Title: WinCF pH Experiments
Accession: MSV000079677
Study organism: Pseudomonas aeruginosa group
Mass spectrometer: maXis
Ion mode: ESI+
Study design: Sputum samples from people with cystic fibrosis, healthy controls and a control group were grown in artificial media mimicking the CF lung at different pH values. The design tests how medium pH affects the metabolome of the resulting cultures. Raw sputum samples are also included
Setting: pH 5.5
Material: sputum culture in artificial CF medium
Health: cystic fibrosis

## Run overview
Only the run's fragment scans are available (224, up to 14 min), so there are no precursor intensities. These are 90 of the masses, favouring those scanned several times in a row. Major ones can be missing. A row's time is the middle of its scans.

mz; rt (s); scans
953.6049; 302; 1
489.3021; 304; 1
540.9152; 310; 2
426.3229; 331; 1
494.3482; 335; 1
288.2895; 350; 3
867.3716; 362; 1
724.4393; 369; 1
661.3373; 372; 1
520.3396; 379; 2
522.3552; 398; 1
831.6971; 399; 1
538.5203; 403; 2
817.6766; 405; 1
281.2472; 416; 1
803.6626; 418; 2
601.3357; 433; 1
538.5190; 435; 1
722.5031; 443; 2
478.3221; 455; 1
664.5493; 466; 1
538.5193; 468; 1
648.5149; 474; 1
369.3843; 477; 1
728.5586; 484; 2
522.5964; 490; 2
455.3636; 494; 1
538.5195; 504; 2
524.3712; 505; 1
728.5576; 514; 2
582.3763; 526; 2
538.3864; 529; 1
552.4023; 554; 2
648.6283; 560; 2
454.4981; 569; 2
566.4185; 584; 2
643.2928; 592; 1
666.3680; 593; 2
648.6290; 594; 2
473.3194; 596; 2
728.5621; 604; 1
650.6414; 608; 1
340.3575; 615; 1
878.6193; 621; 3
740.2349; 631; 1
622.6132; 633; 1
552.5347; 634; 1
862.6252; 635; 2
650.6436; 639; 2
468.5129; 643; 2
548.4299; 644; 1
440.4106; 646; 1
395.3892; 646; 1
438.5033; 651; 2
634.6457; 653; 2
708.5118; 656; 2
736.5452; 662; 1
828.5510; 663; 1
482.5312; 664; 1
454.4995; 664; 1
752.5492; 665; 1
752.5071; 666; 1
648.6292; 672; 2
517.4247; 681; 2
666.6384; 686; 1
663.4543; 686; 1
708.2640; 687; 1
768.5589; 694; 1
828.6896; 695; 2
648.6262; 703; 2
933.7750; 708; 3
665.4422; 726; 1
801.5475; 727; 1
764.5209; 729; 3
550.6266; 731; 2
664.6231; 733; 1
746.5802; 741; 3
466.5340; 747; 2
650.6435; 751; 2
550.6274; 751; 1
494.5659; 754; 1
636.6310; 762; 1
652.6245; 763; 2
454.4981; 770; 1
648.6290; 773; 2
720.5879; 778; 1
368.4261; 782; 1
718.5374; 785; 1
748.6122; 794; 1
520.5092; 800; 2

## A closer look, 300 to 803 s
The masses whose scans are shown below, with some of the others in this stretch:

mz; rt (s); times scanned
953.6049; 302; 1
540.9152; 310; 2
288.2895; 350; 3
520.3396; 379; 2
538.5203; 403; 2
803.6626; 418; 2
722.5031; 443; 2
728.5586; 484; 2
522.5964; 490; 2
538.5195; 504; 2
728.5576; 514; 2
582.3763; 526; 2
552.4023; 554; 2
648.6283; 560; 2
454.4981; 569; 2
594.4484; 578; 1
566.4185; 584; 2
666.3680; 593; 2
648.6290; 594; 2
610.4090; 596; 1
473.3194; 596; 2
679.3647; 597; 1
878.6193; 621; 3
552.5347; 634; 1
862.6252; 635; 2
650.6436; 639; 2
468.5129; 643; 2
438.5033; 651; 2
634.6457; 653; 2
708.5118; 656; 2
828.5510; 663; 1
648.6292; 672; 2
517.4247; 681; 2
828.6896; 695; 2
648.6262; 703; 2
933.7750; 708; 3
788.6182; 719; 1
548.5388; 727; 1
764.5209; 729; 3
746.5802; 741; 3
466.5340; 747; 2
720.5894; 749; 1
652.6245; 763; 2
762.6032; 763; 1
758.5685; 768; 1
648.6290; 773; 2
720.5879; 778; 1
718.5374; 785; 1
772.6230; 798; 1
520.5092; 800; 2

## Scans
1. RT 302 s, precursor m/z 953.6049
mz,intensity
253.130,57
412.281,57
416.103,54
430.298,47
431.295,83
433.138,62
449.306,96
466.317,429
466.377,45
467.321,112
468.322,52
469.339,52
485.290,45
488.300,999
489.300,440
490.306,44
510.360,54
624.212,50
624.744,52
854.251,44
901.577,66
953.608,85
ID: Ion formula C52H86N2NaO12+; adduct and structure open. Confidence 1.00.
Annotated peaks: m/z 253.130 C14H18N2NaO+ | m/z 412.281 C24H39NNaO3+ | m/z 449.306 C30H41O3+ | m/z 466.317 C26H44NO6+ | m/z 953.608 precursor

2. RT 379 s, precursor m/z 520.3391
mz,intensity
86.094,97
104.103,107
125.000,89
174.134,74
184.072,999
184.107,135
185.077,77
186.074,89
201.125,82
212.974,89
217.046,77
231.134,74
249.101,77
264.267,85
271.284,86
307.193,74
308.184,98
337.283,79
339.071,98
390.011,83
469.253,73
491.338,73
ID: Ion formula C26H51NO7P+; adduct and structure open. Confidence 0.98. Class: Glycerophospholipids.
Annotated peaks: m/z 125.000 C2H6O4P+ | m/z 217.046 C5H14O7P+ | m/z 264.267 C18H34N+

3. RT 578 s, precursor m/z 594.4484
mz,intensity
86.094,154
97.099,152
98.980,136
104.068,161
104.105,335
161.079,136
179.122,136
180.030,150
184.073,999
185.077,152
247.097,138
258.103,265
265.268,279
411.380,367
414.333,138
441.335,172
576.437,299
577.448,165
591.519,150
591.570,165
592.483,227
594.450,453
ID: Level 3: LPC 23:0 | C31H64NO7P | [M+H]+.
Annotated peaks: m/z 411.380 C26H51O3+ | m/z 441.335 C22H50O6P+ | m/z 576.437 C31H63NO6P+ (H2O lost) | m/z 594.450 precursor

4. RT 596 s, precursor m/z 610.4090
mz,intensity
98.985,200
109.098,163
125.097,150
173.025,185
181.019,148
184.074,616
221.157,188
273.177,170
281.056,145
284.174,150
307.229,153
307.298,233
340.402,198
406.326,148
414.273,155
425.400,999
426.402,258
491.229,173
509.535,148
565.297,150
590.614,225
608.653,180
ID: A weak lead: LPS 24:0, C30H60NO9P, [M+H]+.

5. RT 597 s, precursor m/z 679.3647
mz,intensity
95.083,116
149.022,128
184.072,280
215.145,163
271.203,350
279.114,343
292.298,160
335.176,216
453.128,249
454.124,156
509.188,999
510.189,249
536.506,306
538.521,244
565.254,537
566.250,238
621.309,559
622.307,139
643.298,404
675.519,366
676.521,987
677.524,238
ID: Ion formula probably C35H57N2O7P2+. This ion alone may not settle the call.

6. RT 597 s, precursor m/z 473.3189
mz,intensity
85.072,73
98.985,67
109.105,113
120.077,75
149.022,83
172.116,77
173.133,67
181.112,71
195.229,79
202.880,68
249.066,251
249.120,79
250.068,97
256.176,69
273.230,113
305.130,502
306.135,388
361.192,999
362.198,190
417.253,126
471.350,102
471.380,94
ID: C29H46O3P+; most likely C29H45O3P as [M+H]+. No structure assigned. Confidence 0.87. Class: Benzene and substituted derivatives. This scan alone may not settle the call.
Annotated peaks: m/z 173.133 C13H17+ | m/z 249.066 C13H14O3P+ | m/z 305.130 C17H22O3P+ | m/z 361.192 C21H30O3P+ | m/z 417.253 C25H38O3P+ (C4H8 lost)
Ranked candidates for C29H45O3P [M+H]+: CC(C)(C)c1ccc(OP(C)(=O)Oc2ccc(C(C)(C)C)cc2C(C)(C)C)c(C(C)(C)C)c1: 0.22 | bis(2,4-ditert-butylphenyl) methyl phosphite, COP(Oc1ccc(C(C)(C)C)cc1C(C)(C)C)Oc1ccc(C(C)(C)C)cc1C(C)(C)C: 0.12 | Cc1cc(C(C)(C)C)c(OP(O)Oc2ccc(C(C)(C)C)cc2C(C)(C)C)c(C(C)(C)C)c1: 0.10 | not listed: 0.56

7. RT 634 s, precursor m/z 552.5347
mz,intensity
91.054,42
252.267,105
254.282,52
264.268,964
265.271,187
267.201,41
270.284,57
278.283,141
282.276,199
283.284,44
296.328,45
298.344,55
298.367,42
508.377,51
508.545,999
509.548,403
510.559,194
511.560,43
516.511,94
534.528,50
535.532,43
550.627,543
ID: C35H70NO3+; most likely C35H69NO3 as [M+H]+. No structure assigned. Confidence 0.94. Class: Sphingolipids.
Annotated peaks: m/z 91.054 C7H7+ | m/z 252.267 C17H34N+ | m/z 264.268 C18H34N+ | m/z 278.283 C19H36N+ | m/z 508.545 C34H70NO+ (CO2 lost) | m/z 516.511 C35H66NO+ (2 H2O lost)

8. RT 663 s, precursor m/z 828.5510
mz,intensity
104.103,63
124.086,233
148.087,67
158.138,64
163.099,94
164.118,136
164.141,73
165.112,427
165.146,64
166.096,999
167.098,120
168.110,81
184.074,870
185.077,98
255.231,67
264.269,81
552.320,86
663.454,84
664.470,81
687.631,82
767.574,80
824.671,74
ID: phosphatidylcholine; PC 40:9; C48H78NO8P; [M+H]+.
Annotated peaks: m/z 165.112 C7H17O4+ | m/z 255.231 C16H31O2+ | m/z 264.269 C18H34N+ | m/z 663.454 C42H64O4P+

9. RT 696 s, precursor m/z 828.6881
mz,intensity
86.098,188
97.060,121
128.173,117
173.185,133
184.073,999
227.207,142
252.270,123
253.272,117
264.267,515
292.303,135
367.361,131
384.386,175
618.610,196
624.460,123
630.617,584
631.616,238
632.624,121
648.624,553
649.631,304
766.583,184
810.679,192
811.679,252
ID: [M+H]+ of PC O-40:2, C48H94NO7P (rule-based lipid annotation). Only the total of carbons and double bonds is known.
Annotated peaks: m/z 264.267 C18H34N+ | m/z 630.617 C42H80NO2+ | m/z 649.631 C46H81O+

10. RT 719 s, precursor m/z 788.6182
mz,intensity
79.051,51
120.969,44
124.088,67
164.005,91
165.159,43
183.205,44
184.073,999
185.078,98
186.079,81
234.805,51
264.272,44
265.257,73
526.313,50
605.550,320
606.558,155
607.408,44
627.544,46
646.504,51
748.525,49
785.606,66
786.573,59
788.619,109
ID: PC 36:1, C44H86NO8P, [M+H]+; phosphatidylcholine by its class-specific fragments. Sum composition; the individual chains are not resolved.
Annotated peaks: m/z 120.969 C2H2O4P+ | m/z 605.550 C39H73O4+ | m/z 627.544 C38H76O4P+ | m/z 788.619 precursor

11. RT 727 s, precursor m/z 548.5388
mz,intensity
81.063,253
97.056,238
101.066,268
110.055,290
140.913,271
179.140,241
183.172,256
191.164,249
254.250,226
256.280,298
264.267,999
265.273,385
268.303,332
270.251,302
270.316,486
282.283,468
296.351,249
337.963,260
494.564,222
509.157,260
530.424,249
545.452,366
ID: Fragments are those of a ceramide. Mass fits Cer 18:1;O2/18:0, C36H71NO3, as [M+H-H2O]+. Double-bond positions are not determined.
Annotated peaks: m/z 264.267 C18H34N+ | m/z 270.316 C18H40N+

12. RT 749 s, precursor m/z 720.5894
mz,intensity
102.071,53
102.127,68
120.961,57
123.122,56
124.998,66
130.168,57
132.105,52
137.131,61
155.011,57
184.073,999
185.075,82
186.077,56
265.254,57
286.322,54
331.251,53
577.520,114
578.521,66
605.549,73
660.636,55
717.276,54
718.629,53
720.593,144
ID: Level 3: PC O-32:0 | C40H82NO7P | [M+H]+. Only the total of carbons and double bonds is known.
Annotated peaks: m/z 102.127 C6H16N+ | m/z 265.254 C18H33O+ | m/z 577.520 C37H69O4+ | m/z 605.549 C39H73O4+ | m/z 720.593 precursor

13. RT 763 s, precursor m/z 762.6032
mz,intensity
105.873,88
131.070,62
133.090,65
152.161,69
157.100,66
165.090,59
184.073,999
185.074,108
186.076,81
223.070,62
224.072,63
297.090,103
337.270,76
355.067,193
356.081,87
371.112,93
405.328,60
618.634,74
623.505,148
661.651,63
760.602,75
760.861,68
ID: PC 34:0, C42H84NO8P, [M+H]+; phosphatidylcholine by its class-specific fragments. Sum composition; the individual chains are not resolved.
Annotated peaks: m/z 131.070 C6H11O3+ | m/z 157.100 C12H13+ | m/z 165.090 C10H13O2+

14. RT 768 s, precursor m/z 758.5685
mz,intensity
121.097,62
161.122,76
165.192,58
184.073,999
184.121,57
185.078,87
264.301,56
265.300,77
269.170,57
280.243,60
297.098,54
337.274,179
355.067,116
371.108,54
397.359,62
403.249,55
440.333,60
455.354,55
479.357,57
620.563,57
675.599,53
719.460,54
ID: Fragments are those of a phosphatidylcholine. Mass fits PC 34:2, C42H80NO8P, as [M+H]+.
Annotated peaks: m/z 337.274 C21H37O3+ | m/z 403.249 C24H35O5+ | m/z 620.563 C39H74NO4+

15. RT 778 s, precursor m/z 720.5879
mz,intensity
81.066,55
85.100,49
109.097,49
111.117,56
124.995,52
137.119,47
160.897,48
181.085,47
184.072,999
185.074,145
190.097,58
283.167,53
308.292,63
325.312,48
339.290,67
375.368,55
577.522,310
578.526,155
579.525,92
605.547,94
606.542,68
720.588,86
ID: Level 3: PC O-32:0 | C40H82NO7P | [M+H]+. Only the total of carbons and double bonds is known.
Annotated peaks: m/z 111.117 C8H15+ | m/z 181.085 C10H13O3+ | m/z 283.167 C12H28O5P+ | m/z 339.290 C21H39O3+ | m/z 577.522 C37H69O4+ | m/z 578.526 C33H73NO4P+ | m/z 605.547 C39H73O4+ | m/z 606.542 C38H72NO4+ | m/z 720.588 precursor

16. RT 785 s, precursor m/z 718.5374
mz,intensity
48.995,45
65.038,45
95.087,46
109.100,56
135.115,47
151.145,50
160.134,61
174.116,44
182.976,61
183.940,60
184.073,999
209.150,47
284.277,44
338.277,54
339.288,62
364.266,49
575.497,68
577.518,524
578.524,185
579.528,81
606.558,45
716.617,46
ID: Ion formula C39H77NO8P+; adduct and structure open. Confidence 0.98.
Annotated peaks: m/z 65.038 C5H5+ | m/z 109.100 C8H13+ | m/z 160.134 C8H18NO2+ | m/z 339.288 C21H39O3+ | m/z 577.518 C37H69O4+

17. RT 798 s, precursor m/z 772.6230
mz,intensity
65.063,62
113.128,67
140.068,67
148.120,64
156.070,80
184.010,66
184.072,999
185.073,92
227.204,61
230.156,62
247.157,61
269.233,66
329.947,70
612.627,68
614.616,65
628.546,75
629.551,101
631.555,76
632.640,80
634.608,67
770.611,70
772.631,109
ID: ether phosphatidylcholine; PC O-36:2; C44H86NO7P; [M+H]+.
Annotated peaks: m/z 612.627 C39H82NO3+ | m/z 629.551 C41H73O4+

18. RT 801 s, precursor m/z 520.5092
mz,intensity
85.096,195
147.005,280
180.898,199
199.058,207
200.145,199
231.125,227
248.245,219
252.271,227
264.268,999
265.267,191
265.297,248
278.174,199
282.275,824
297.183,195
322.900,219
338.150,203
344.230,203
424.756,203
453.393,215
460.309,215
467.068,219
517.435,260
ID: Lipid: Cer 18:1;O2/16:0 (C34H67NO3, [M+H-H2O]+).
Annotated peaks: m/z 264.268 C18H34N+

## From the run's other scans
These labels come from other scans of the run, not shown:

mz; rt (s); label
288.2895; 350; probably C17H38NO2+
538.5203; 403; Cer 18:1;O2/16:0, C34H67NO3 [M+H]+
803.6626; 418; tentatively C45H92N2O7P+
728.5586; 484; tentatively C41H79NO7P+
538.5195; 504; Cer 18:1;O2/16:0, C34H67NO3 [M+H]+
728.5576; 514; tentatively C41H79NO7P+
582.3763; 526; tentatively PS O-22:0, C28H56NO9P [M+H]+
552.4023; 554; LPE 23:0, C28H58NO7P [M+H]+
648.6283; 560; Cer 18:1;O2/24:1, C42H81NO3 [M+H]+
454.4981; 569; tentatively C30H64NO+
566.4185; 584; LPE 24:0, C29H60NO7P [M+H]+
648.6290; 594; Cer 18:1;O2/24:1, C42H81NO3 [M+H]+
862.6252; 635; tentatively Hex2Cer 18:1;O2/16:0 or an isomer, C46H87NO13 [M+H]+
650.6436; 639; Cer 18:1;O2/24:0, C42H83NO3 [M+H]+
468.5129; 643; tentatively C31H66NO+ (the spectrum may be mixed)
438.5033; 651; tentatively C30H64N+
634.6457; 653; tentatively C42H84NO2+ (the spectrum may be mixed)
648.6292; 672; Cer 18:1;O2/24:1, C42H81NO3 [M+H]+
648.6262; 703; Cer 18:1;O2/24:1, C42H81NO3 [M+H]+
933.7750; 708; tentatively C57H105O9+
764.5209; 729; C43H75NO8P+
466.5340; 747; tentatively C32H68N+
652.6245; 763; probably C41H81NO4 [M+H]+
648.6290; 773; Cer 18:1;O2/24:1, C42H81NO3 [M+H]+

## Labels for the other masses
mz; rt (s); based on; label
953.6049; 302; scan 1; C52H86N2NaO12+
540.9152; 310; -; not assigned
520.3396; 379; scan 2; C26H51NO7P+
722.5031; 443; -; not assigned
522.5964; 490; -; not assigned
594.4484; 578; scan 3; LPC 23:0, C31H64NO7P [M+H]+
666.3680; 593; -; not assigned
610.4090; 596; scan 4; tentatively LPS 24:0, C30H60NO9P [M+H]+
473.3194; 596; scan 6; probably C29H45O3P [M+H]+
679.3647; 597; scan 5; tentatively C35H57N2O7P2+
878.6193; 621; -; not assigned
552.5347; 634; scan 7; probably C35H69NO3 [M+H]+
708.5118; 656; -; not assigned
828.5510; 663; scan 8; PC 40:9, C48H78NO8P [M+H]+
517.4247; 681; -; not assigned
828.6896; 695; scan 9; PC O-40:2, C48H94NO7P [M+H]+
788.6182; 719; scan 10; PC 36:1, C44H86NO8P [M+H]+
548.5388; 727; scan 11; Cer 18:1;O2/18:0, C36H71NO3 [M+H-H2O]+
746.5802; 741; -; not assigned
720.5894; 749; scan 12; PC O-32:0, C40H82NO7P [M+H]+
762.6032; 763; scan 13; PC 34:0, C42H84NO8P [M+H]+
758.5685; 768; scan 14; PC 34:2, C42H80NO8P [M+H]+
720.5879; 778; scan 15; PC O-32:0, C40H82NO7P [M+H]+
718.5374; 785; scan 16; C39H77NO8P+
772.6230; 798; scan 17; PC O-36:2, C44H86NO7P [M+H]+
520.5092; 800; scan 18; Cer 18:1;O2/16:0, C34H67NO3 [M+H-H2O]+